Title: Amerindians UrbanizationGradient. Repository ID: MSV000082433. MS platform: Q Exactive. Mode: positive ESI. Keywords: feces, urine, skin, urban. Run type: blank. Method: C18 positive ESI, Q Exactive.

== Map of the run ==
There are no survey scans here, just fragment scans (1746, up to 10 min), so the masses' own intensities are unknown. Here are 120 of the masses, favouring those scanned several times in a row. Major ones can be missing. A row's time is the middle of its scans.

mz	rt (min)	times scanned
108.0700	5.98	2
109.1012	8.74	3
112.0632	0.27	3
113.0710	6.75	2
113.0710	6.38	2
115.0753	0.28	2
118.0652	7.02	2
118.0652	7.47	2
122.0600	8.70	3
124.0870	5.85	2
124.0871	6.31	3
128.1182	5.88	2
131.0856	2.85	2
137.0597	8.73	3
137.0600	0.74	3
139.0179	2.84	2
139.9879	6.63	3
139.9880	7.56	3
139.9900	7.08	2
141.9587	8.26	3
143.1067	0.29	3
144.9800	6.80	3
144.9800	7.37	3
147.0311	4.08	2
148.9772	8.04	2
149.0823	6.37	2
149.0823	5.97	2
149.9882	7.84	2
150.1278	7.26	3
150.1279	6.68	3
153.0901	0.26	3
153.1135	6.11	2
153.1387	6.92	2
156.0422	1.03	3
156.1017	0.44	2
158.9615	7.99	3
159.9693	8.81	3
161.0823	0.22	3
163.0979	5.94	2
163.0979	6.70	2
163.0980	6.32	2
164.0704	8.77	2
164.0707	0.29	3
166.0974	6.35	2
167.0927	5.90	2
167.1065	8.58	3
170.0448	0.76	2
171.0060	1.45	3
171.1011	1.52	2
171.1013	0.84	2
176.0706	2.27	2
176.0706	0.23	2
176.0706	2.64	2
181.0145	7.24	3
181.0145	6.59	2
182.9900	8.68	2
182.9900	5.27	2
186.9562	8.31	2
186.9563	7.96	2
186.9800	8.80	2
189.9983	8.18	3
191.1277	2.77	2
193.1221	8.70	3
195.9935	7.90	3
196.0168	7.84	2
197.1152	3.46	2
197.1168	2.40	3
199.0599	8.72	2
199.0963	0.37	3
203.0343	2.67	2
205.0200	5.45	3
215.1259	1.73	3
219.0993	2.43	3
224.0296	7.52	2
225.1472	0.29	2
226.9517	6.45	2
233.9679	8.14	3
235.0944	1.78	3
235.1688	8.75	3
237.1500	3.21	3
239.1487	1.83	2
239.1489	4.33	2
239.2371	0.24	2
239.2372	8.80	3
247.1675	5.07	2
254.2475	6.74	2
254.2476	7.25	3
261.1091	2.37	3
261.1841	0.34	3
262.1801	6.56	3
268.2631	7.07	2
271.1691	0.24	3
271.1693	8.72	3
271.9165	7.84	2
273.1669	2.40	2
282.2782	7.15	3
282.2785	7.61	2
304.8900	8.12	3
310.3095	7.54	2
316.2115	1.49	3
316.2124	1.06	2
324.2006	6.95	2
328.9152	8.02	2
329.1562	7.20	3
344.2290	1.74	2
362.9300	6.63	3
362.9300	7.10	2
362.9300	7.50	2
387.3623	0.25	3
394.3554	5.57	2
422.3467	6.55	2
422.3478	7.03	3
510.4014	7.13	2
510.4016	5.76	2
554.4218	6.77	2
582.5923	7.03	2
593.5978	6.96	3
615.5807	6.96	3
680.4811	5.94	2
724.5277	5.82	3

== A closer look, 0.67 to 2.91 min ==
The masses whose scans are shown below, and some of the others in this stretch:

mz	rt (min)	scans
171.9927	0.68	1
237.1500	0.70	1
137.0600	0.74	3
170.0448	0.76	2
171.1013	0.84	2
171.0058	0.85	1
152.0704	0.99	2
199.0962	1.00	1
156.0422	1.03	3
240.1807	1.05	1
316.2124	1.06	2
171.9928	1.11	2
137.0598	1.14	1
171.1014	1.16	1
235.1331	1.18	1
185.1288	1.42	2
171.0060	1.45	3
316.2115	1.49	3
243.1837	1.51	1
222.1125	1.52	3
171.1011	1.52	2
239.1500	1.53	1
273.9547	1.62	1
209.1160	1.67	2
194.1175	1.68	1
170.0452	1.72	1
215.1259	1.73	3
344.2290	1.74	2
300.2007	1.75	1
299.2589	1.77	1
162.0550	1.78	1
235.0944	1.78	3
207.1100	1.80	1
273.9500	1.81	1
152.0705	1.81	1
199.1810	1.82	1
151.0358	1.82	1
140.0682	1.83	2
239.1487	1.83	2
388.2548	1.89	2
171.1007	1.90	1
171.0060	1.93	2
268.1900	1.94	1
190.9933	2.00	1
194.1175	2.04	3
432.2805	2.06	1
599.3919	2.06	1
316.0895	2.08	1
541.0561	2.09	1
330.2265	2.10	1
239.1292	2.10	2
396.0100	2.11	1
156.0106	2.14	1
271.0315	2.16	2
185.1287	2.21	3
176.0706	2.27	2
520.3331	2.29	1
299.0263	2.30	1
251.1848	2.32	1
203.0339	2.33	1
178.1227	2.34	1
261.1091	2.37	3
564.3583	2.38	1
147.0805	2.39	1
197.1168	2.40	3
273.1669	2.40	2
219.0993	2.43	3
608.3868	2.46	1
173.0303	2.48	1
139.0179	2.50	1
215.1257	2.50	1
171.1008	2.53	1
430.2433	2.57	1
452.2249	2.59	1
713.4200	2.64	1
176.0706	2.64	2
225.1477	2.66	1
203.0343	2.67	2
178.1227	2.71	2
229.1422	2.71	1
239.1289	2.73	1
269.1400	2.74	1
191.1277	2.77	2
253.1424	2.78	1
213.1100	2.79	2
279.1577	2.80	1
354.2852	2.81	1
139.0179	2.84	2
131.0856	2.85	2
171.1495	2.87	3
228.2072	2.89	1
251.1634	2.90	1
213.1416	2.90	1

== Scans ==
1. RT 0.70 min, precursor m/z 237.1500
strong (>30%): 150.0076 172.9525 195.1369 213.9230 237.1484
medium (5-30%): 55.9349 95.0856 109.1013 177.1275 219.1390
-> Losses from the precursor: H2O to 219.1390. Fragments with one fitting formula: 109.1013 C8H13+, 95.0856 C7H11+.

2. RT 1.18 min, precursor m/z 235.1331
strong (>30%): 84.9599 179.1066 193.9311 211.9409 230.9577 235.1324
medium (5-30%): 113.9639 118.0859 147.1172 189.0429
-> Fragments with one fitting formula: 147.1172 C11H15+.

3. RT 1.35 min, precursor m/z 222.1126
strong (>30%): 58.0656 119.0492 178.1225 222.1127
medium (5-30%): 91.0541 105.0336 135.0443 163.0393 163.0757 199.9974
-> The ion is C12H16NO3+.
Peak formulas, by exact mass: m/z 58.0656 C3H8N+; m/z 91.0541 C7H7+; m/z 105.0336 C7H5O+; m/z 119.0492 C8H7O+; m/z 135.0443 C8H7O2+ (C4H9NO lost); m/z 163.0393 C9H7O3+ (C3H9N lost); m/z 163.0757 C10H11O2+ (C2H5NO lost); m/z 178.1225 C11H16NO+ (CO2 lost); m/z 222.1127 C12H16NO3+ precursor
Ranked candidates for C12H16NO3 [M]+: C[N+](C)(C)CC(=O)c1ccc(C(=O)O)cc1 (in silico): 0.10; C[N+](C)(C)C(C(=O)O)C(=O)c1ccccc1 (in silico): 0.10; not listed: 0.80

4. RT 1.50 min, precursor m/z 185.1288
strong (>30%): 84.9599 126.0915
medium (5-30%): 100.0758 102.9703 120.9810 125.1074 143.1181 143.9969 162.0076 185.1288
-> Ion C9H17N2O2+, likely [M+H]+ of C9H16N2O2; structure open.
Peak formulas, by exact mass: m/z 100.0758 C5H10NO+ (C4H7NO lost); m/z 125.1074 C7H13N2+ (C2H4O2 lost); m/z 126.0915 C7H12NO+ (C2H5NO lost); m/z 143.1181 C7H15N2O+ (C2H2O lost); m/z 185.1288 C9H17N2O2+ precursor
Ranked candidates for C9H16N2O2 [M+H]+: N-[3-(2-oxopyrrolidin-1-yl)propyl]acetamide, CC(=O)NCCCN1CCCC1=O: 0.49; not listed: 0.51

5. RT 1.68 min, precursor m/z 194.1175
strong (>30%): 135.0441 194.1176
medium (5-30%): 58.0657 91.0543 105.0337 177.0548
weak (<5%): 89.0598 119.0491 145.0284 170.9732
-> The ion is C11H16NO2+.
Peak formulas, by exact mass: m/z 58.0657 C3H8N+; m/z 91.0543 C7H7+; m/z 105.0337 C7H5O+ (C4H11NO lost); m/z 119.0491 C8H7O+ (C3H9NO lost); m/z 135.0441 C8H7O2+ (C3H9N lost); m/z 194.1176 C11H16NO2+ precursor

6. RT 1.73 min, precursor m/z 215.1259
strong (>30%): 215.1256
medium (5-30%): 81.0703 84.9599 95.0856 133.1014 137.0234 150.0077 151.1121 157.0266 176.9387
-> Ion formula probably C9H20NaO4+. Another ion of the same compound would help confirm this.

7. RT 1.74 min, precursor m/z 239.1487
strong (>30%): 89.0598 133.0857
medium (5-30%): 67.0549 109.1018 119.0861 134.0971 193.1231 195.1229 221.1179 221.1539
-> Tentatively pentaethylene glycol, OCCOCCOCCOCCOCCO (C10H22O6, [M+H]+).
Peak formulas, by exact mass: m/z 67.0549 C5H7+; m/z 89.0598 C4H9O2+; m/z 109.1018 C8H13+; m/z 119.0861 C9H11+; m/z 133.0857 C6H13O3+; m/z 195.1229 C8H19O5+ (C2H4O lost)
Ranked candidates for C10H22O6 [M+H]+: pentaethylene glycol, OCCOCCOCCOCCOCCO: 0.52; not listed: 0.48

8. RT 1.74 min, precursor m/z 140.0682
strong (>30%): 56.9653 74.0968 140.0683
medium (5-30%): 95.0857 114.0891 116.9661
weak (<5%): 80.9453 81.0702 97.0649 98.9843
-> Ion formula probably C5H11NNaO2+. This spectrum alone may not be enough to confirm it. Much of the strong signal is not assigned to this ion.

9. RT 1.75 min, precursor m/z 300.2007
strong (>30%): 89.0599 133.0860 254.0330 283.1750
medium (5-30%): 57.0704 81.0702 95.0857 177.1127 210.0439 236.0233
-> Likely Hexaethylene glycol, OCCOCCOCCOCCOCCOCCO (C12H26O7, [M+NH4]+). Class: Organooxygen compounds.
Peak formulas, by exact mass: m/z 57.0704 C4H9+; m/z 81.0702 C6H9+; m/z 89.0599 C4H9O2+ from *CCOCCO; m/z 95.0857 C7H11+; m/z 133.0860 C6H13O3+ from *CCOCCOCCO; m/z 283.1750 C12H27O7+ (NH3 lost)
Ranked candidates for C12H26O7 [M+NH4]+: Hexaethylene glycol, OCCOCCOCCOCCOCCOCCO: 0.79; not listed: 0.21

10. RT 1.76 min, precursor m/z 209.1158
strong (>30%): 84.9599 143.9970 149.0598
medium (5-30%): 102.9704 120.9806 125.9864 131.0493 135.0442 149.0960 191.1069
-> Ion formula probably C10H18NaO3+. This spectrum alone may not be enough to confirm it. Much of the strong signal is not assigned to this ion.

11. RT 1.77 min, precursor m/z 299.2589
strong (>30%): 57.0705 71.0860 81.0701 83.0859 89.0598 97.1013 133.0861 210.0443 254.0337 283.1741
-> Ion C18H35O3+, likely [M+H]+ of C18H34O3; structure open.
Peak formulas, by exact mass: m/z 57.0705 C4H9+; m/z 71.0860 C5H11+; m/z 81.0701 C6H9+; m/z 83.0859 C6H11+; m/z 97.1013 C7H13+
Ranked candidates for C18H34O3 [M+H]+: FA 18:1+1O, CCCCCCCCC1OC1CCCCCCCC(=O)O: 0.06; 10-Oxooctadecanoic acid, CCCCCCCCC(=O)CCCCCCCCC(=O)O: 0.04; not listed: 0.90

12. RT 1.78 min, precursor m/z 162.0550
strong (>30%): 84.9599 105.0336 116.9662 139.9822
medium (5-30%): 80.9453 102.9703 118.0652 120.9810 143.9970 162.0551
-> Ion formula probably C9H8NO2+. Much of the strong signal is not assigned to this ion.

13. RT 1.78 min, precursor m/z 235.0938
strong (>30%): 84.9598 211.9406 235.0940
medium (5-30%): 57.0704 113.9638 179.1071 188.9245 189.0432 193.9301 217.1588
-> Ion formula probably C11H16NaO4+. A better scan would help confirm this.

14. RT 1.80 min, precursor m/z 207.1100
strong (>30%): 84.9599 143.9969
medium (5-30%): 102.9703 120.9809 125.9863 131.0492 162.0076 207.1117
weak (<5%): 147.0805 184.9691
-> Ion formula probably C9H16N2NaO2+. Another ion of the same compound would help confirm this. Much of the strong signal is not assigned to this ion.

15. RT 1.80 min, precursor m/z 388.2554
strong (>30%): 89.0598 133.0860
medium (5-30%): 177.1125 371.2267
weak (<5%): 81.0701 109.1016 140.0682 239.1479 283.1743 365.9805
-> Likely Octaethylene glycol, OCCOCCOCCOCCOCCOCCOCCOCCO (C16H34O9, [M+NH4]+). Class: Organooxygen compounds.
Peak formulas, by exact mass: m/z 89.0598 C4H9O2+ from *CCOCCO; m/z 133.0860 C6H13O3+ from *CCOCCOCCO; m/z 177.1125 C8H17O4+ from *CCOCCOCCOCCO; m/z 371.2267 C16H35O9+ (NH3 lost)
Ranked candidates for C16H34O9 [M+NH4]+: Octaethylene glycol, OCCOCCOCCOCCOCCOCCOCCOCCO: 0.74; not listed: 0.26

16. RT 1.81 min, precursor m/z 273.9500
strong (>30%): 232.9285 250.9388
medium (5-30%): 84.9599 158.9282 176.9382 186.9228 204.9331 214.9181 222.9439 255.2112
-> Likely inorganic or metal-containing ion.

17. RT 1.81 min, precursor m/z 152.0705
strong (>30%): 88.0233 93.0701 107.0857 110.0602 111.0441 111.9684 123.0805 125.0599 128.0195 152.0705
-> The ion is C8H10NO2+.

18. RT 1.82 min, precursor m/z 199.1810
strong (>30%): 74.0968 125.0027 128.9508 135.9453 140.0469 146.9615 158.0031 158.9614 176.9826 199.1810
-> Ion formula probably C11H23N2O+. A better scan would help confirm this. Much of the strong signal is not assigned to this ion.

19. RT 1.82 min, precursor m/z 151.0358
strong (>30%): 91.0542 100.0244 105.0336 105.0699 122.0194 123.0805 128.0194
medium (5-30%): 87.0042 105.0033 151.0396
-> Unassigned.

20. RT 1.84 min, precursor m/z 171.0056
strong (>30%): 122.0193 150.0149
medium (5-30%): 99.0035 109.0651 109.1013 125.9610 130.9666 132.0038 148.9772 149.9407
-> Likely inorganic or metal-containing ion. A better scan would help confirm this.

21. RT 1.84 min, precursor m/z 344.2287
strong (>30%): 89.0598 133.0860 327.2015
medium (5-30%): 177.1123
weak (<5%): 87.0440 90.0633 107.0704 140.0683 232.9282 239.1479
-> heptaethylene glycol, OCCOCCOCCOCCOCCOCCOCCO; C14H30O8, [M+NH4]+. No standard was run. Class: Organooxygen compounds.
Peak formulas, by exact mass: m/z 89.0598 C4H9O2+ from *CCOCCO; m/z 133.0860 C6H13O3+ from *CCOCCOCCO; m/z 177.1123 C8H17O4+ from *CCOCCOCCOCCO; m/z 327.2015 C14H31O8+ (NH3 lost)
Ranked candidates for C14H30O8 [M+NH4]+: heptaethylene glycol, OCCOCCOCCOCCOCCOCCOCCO: 0.96; not listed: 0.04

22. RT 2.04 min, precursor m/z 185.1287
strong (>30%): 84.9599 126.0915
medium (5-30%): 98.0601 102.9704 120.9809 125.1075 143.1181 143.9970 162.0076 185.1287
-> Ion C9H17N2O2+, likely [M+H]+ of C9H16N2O2; structure open.
Peak formulas, by exact mass: m/z 98.0601 C5H8NO+ (C4H9NO lost); m/z 125.1075 C7H13N2+ (C2H4O2 lost); m/z 126.0915 C7H12NO+ (C2H5NO lost); m/z 143.1181 C7H15N2O+ (C2H2O lost); m/z 185.1287 C9H17N2O2+ precursor
Ranked candidates for C9H16N2O2 [M+H]+: N-[3-(2-oxopyrrolidin-1-yl)propyl]acetamide, CC(=O)NCCCN1CCCC1=O: 0.49; not listed: 0.51

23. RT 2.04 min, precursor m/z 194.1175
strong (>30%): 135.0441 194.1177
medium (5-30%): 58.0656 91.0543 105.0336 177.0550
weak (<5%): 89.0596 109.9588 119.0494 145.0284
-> The ion is C11H16NO2+.
Peak formulas, by exact mass: m/z 58.0656 C3H8N+; m/z 91.0543 C7H7+; m/z 105.0336 C7H5O+ (C4H11NO lost); m/z 119.0494 C8H7O+ (C3H9NO lost); m/z 135.0441 C8H7O2+ (C3H9N lost); m/z 194.1177 C11H16NO2+ precursor

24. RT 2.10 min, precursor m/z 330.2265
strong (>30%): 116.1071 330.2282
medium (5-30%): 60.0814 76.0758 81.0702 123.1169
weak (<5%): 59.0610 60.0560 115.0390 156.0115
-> Ion C17H32NO5+, likely [M+H]+ of C17H31NO5; structure open. Class: Fatty Acyls.
Peak formulas, by exact mass: m/z 60.0814 C3H10N+; m/z 76.0758 C3H10NO+; m/z 81.0702 C6H9+; m/z 116.1071 C6H14NO+; m/z 123.1169 C9H15+; m/z 330.2282 C17H32NO5+ precursor
Ranked candidates for C17H31NO5 [M+H]+: COCCN1C(C)(C)CC(OC(=O)CCCC(=O)O)CC1(C)C (in silico): 0.09; COCCN1C(C)(C)CC(OC(=O)CCC(=O)OC)CC1(C)C (in silico): 0.06; not listed: 0.85

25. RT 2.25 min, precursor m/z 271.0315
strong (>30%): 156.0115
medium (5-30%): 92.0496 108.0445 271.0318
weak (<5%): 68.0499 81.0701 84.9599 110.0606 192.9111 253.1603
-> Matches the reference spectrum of sulfamethizole. Formula C9H10N4O2S2, ion [M+H]+, structure Cc1nnc(NS(=O)(=O)c2ccc(N)cc2)s1.
Peak formulas, by exact mass: m/z 92.0496 C6H6N+ from *c1ccc(N)cc1; m/z 108.0445 C6H6NO+; m/z 110.0606 C6H8NO+; m/z 156.0115 C6H6NO2S+ from *S(=O)(=O)c1ccc(N)cc1; m/z 271.0318 C9H11N4O2S2+ precursor

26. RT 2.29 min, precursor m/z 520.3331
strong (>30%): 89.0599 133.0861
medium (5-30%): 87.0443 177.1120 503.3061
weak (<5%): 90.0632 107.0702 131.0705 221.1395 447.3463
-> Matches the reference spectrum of undecaethylene glycol. Formula C22H46O12, ion [M+NH4]+, structure O(CCO)CCOCCOCCOCCOCCOCCOCCOCCOCCOCCO. Regioisomers cannot be ruled out by MS2. Compound class: Organooxygen compounds.
Peak formulas, by exact mass: m/z 87.0443 C4H7O2+; m/z 89.0599 C4H9O2+ from *CCOCCO; m/z 131.0705 C6H11O3+; m/z 133.0861 C6H13O3+ from *CCOCCOCCO; m/z 177.1120 C8H17O4+ from *CCOCCOCCOCCO; m/z 221.1395 C10H21O5+ from *CCOCCOCCOCCOCCO; m/z 503.3061 C22H47O12+ (NH3 lost)

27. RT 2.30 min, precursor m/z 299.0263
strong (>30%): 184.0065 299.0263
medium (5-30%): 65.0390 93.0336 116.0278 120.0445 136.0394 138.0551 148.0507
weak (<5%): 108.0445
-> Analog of sulfamethizole (Cc1nnc(NS(=O)(=O)c2ccc(N)cc2)s1); mass difference +27.9949, +CO. Formula C10H10N4O3S2, [M+H]+. The link is tentative.
Peak formulas, by exact mass: m/z 65.0390 C5H5+; m/z 93.0336 C6H5O+; m/z 108.0445 C6H6NO+; m/z 116.0278 C3H6N3S+; m/z 120.0445 C7H6NO+; m/z 136.0394 C7H6NO2+; m/z 138.0551 C7H8NO2+; m/z 148.0507 C7H6N3O+; m/z 184.0065 C7H6NO3S+; m/z 299.0263 C10H11N4O3S2+ precursor

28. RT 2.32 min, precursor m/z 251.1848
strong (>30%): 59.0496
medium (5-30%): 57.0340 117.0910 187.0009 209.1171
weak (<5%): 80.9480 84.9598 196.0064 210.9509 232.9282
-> Ion C12H27O5+, likely [M+H]+ of C12H26O5; structure open. Class: Organooxygen compounds.
Peak formulas, by exact mass: m/z 57.0340 C3H5O+; m/z 59.0496 C3H7O+; m/z 117.0910 C6H13O2+
Ranked candidates for C12H26O5 [M+H]+: Tetrapropylene glycol, CC(O)COC(C)COC(C)COC(C)CO: 0.54; CC(O)COCC(C)OC(C)COCC(C)O: 0.07; 1-[2-[2-(2-hydroxypropoxy)propoxy]propoxy]propan-2-ol, CC(O)COCC(C)OCC(C)OCC(C)O: 0.06; 3-[3-[3-(3-hydroxypropoxy)propoxy]propoxy]propan-1-ol, OCCCOCCCOCCCOCCCO: 0.04; not listed: 0.29

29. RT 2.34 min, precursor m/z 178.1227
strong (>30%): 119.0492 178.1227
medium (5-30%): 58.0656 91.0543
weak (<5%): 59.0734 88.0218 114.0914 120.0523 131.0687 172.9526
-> The ion is C11H16NO+.
Peak formulas, by exact mass: m/z 58.0656 C3H8N+; m/z 91.0543 C7H7+ (C4H9NO lost); m/z 114.0914 C6H12NO+ (C5H4 lost); m/z 119.0492 C8H7O+ (C3H9N lost); m/z 178.1227 C11H16NO+ precursor
Ranked candidates for C11H16NO [M]+: (3-formylphenyl)methyl-trimethylazanium, C[N+](C)(C)Cc1cccc(C=O)c1: 0.31; (2-formylphenyl)methyl-trimethylazanium, C[N+](C)(C)Cc1ccccc1C=O: 0.27; trimethyl(phenacyl)azanium, C[N+](C)(C)CC(=O)c1ccccc1: 0.16; (4-formylphenyl)methyl-trimethylazanium, C[N+](C)(C)Cc1ccc(C=O)cc1: 0.04; not listed: 0.22

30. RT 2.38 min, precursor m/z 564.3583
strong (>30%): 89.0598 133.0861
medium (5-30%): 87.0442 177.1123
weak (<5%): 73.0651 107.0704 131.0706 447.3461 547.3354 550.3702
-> Tentative: dodecaethylene glycol (C24H50O13, [M+NH4]+), O(CCO)CCOCCOCCOCCOCCOCCOCCOCCOCCOCCOCCO, or a close isomer.
Peak formulas, by exact mass: m/z 73.0651 C4H9O+; m/z 87.0442 C4H7O2+; m/z 89.0598 C4H9O2+; m/z 131.0706 C6H11O3+; m/z 133.0861 C6H13O3+; m/z 177.1123 C8H17O4+

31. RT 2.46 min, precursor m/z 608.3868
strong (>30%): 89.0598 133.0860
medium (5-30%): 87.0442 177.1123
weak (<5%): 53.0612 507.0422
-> HO-PEG13-OH, OCCOCCOCCOCCOCCOCCOCCOCCOCCOCCOCCOCCOCCO; C26H54O14, [M+NH4]+. No standard was run.
Peak formulas, by exact mass: m/z 87.0442 C4H7O2+; m/z 89.0598 C4H9O2+ from *CCOCCO; m/z 133.0860 C6H13O3+ from *CCOCCOCCO; m/z 177.1123 C8H17O4+ from *CCOCCOCCOCCO
Ranked candidates for C26H54O14 [M+NH4]+: HO-PEG13-OH, OCCOCCOCCOCCOCCOCCOCCOCCOCCOCCOCCOCCOCCO: 0.97; not listed: 0.03

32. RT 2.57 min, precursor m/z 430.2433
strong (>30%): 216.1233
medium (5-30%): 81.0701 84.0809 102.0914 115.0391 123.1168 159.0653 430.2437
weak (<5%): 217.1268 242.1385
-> The ion is C21H36NO8+. Class: Carboxylic acids and derivatives.
Peak formulas, by exact mass: m/z 81.0701 C6H9+; m/z 84.0809 C5H10N+; m/z 102.0914 C5H12NO+; m/z 115.0391 C5H7O3+; m/z 123.1168 C9H15+; m/z 159.0653 C7H11O4+; m/z 216.1233 C10H18NO4+; m/z 242.1385 C12H20NO4+; m/z 430.2437 C21H36NO8+ precursor

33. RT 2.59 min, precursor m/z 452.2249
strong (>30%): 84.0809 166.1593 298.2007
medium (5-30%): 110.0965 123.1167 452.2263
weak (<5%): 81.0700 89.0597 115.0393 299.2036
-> Tentatively COC(=O)CCC(=O)OCCN1C(C)(C)CC(OC(=O)CCC(=O)OC)CC1(C)C (C21H35NO8, [M+Na]+).
Peak formulas, by exact mass: m/z 84.0809 C5H10N+; m/z 110.0965 C7H12N+; m/z 123.1167 C9H15+; m/z 166.1593 C11H20N+; m/z 298.2007 C16H28NO4+; m/z 452.2263 C21H35NNaO8+ precursor
Ranked candidates for C21H35NO8 [M+Na]+: COC(=O)CCC(=O)OCCN1C(C)(C)CC(OC(=O)CCC(=O)OC)CC1(C)C: 0.52; not listed: 0.48

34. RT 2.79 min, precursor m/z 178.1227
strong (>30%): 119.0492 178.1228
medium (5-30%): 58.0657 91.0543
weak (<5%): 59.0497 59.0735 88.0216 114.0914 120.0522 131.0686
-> The ion is C11H16NO+. Class: Benzene and substituted derivatives.
Peak formulas, by exact mass: m/z 58.0657 C3H8N+; m/z 91.0543 C7H7+ (C4H9NO lost); m/z 114.0914 C6H12NO+ (C5H4 lost); m/z 119.0492 C8H7O+ (C3H9N lost); m/z 178.1228 C11H16NO+ precursor

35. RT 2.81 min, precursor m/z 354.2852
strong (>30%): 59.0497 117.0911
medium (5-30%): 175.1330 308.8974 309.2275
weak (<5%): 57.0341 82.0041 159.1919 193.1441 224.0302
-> Ion C17H40NO6+, likely [M+NH4]+ of C17H36O6; structure open. Class: Organooxygen compounds.
Peak formulas, by exact mass: m/z 57.0341 C3H5O+; m/z 59.0497 C3H7O+; m/z 117.0911 C6H13O2+; m/z 175.1330 C9H19O3+; m/z 309.2275 C15H33O6+ (C2H7N lost)
Ranked candidates for C17H36O6 [M+NH4]+: CCOCC(C)OCC(C)OCC(C)OCC(C)OCC(C)O: 0.46; CCOC(C)COC(C)COC(C)COC(C)COC(C)CO: 0.29; not listed: 0.25

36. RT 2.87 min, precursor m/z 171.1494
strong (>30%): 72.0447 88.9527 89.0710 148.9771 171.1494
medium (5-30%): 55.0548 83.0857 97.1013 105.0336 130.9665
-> The ion is C9H19N2O+.
Peak formulas, by exact mass: m/z 55.0548 C4H7+; m/z 72.0447 C3H6NO+ (C6H13N lost); m/z 83.0857 C6H11+ (C3H8N2O lost); m/z 89.0710 C3H9N2O+ (C6H10 lost); m/z 97.1013 C7H13+ (C2H6N2O lost); m/z 171.1494 C9H19N2O+ precursor
Ranked candidates for C9H18N2O [M+H]+: 3-Cyclohexyl-1,1-dimethylurea, CN(C)C(=O)NC1CCCCC1: 0.36; not listed: 0.64

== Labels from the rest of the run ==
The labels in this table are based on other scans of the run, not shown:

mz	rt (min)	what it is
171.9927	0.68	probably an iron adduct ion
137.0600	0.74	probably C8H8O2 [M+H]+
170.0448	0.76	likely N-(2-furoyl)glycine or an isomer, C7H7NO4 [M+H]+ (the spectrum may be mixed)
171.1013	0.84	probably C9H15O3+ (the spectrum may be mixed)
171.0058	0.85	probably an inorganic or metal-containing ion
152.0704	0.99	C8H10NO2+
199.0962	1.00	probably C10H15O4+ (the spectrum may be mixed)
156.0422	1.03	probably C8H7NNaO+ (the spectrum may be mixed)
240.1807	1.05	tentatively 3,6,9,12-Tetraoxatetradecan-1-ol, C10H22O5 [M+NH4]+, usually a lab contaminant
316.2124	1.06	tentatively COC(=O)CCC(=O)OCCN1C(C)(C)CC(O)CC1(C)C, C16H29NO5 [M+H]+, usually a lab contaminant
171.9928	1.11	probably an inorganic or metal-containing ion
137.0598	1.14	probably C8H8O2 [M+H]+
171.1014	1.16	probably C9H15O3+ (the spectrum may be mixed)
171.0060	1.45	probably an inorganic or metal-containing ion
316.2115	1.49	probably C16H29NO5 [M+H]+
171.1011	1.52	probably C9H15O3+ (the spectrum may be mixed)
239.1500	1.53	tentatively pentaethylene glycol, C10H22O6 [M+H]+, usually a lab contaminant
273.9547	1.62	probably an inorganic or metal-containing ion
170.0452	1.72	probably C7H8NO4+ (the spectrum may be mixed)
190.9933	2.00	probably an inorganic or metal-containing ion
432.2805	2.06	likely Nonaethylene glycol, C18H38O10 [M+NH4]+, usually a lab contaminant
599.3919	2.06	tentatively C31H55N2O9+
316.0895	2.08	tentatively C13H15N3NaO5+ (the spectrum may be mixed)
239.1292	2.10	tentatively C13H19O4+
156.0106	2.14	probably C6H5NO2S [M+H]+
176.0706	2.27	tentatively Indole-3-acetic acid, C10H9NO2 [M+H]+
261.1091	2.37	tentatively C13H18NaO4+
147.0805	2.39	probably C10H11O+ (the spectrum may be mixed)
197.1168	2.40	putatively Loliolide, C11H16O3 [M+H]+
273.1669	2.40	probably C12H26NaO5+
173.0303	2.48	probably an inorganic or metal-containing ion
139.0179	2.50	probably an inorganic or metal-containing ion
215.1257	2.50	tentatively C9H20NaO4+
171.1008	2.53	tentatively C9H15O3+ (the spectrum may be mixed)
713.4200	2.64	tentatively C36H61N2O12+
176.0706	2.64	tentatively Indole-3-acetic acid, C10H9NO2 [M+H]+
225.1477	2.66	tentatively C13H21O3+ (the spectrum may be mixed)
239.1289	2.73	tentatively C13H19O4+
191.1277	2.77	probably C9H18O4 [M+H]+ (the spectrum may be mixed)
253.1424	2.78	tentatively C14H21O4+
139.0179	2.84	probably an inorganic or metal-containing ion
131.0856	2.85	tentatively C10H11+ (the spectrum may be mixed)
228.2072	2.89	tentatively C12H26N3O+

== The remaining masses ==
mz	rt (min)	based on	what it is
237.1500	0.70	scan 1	no label
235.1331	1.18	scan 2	no label
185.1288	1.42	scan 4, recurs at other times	probably C9H16N2O2 [M+H]+ (perhaps background, or a peak's tail)
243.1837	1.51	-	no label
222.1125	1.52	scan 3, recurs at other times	C12H16NO3+ (perhaps background, or a peak's tail)
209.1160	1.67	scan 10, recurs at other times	tentatively C10H18NaO3+ (the spectrum may be mixed) (perhaps background, or a peak's tail)
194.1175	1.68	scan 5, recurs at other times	C11H16NO2+ (perhaps background, or a peak's tail)
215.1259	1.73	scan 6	tentatively C9H20NaO4+
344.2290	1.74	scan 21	heptaethylene glycol, C14H30O8 [M+NH4]+, usually a lab contaminant
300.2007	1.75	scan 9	likely Hexaethylene glycol, C12H26O7 [M+NH4]+, usually a lab contaminant
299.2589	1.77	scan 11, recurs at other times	probably C18H34O3 [M+H]+ (perhaps background, or a peak's tail)
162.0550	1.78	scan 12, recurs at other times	tentatively C9H8NO2+ (the spectrum may be mixed) (perhaps background, or a peak's tail)
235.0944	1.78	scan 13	tentatively C11H16NaO4+
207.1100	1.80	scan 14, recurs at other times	tentatively C9H16N2NaO2+ (the spectrum may be mixed) (perhaps background, or a peak's tail)
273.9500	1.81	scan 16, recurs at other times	probably an inorganic or metal-containing ion (perhaps background, or a peak's tail)
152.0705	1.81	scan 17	probably C8H10NO2+
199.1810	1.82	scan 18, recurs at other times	tentatively C11H23N2O+ (the spectrum may be mixed) (perhaps background, or a peak's tail)
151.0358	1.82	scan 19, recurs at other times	no label (perhaps background, or a peak's tail)
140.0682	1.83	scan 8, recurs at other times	tentatively C5H11NNaO2+ (the spectrum may be mixed) (perhaps background, or a peak's tail)
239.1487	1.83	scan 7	tentatively pentaethylene glycol, C10H22O6 [M+H]+, usually a lab contaminant
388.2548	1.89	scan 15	likely Octaethylene glycol, C16H34O9 [M+NH4]+, usually a lab contaminant
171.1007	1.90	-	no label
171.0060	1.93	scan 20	probably an inorganic or metal-containing ion
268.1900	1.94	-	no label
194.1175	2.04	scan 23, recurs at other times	C11H16NO2+ (perhaps background, or a peak's tail)
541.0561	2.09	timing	probably [2M+H]+ of the molecule that gives 271.0315 (putatively sulfamethizole), often an added standard
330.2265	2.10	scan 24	probably C17H31NO5 [M+H]+
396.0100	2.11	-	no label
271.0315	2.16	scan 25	putatively sulfamethizole, C9H10N4O2S2 [M+H]+, often an added standard
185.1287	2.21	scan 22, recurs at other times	probably C9H16N2O2 [M+H]+ (perhaps background, or a peak's tail)
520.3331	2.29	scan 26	putatively undecaethylene glycol, C22H46O12 [M+NH4]+, usually a lab contaminant
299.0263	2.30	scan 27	probably C10H10N4O3S2 [M+H]+
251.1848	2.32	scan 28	probably C12H26O5 [M+H]+
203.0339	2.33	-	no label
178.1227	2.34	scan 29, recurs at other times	C11H16NO+ (perhaps background, or a peak's tail)
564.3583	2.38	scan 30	tentatively dodecaethylene glycol or an isomer, C24H50O13 [M+NH4]+, usually a lab contaminant
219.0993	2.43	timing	probably [M+Na]+ of the molecule that gives 197.1168 (putatively Loliolide)
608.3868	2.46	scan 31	HO-PEG13-OH, C26H54O14 [M+NH4]+, usually a lab contaminant
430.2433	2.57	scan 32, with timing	probably [M+H]+ of the molecule that gives 452.2249 (C21H35NO8), usually a lab contaminant
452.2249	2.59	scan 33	tentatively COC(=O)CCC(=O)OCCN1C(C)(C)CC(OC(=O)CCC(=O)OC)CC1(C)C, C21H35NO8 [M+Na]+, usually a lab contaminant
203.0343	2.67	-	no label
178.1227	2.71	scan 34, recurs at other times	C11H16NO+ (perhaps background, or a peak's tail)
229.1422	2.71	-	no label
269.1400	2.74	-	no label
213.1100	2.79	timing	probably [M+Na]+ of the molecule that gives 191.1277 (C9H18O4)
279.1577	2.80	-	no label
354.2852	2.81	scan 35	probably C17H36O6 [M+NH4]+
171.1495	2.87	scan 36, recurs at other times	C9H19N2O+ (perhaps background, or a peak's tail)
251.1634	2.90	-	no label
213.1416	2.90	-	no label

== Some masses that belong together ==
- At 2.16 min, 2 masses probably come from one molecule, putatively sulfamethizole (C9H10N4O2S2), often an added standard: 271.0315 [M+H]+ and 541.0561 [2M+H]+.
- At 2.40 min, 2 masses probably come from one molecule, putatively Loliolide (C11H16O3): 197.1168 [M+H]+ and 219.0993 [M+Na]+.
- At 2.59 min, 2 masses probably come from one molecule, tentatively COC(=O)CCC(=O)OCCN1C(C)(C)CC(OC(=O)CCC(=O)OC)CC1(C)C (C21H35NO8), usually a lab contaminant: 452.2249 [M+Na]+ and 430.2433 [M+H]+.
- At 2.77 min, 2 masses probably come from one molecule, C9H18O4: 191.1277 [M+H]+ and 213.1100 [M+Na]+.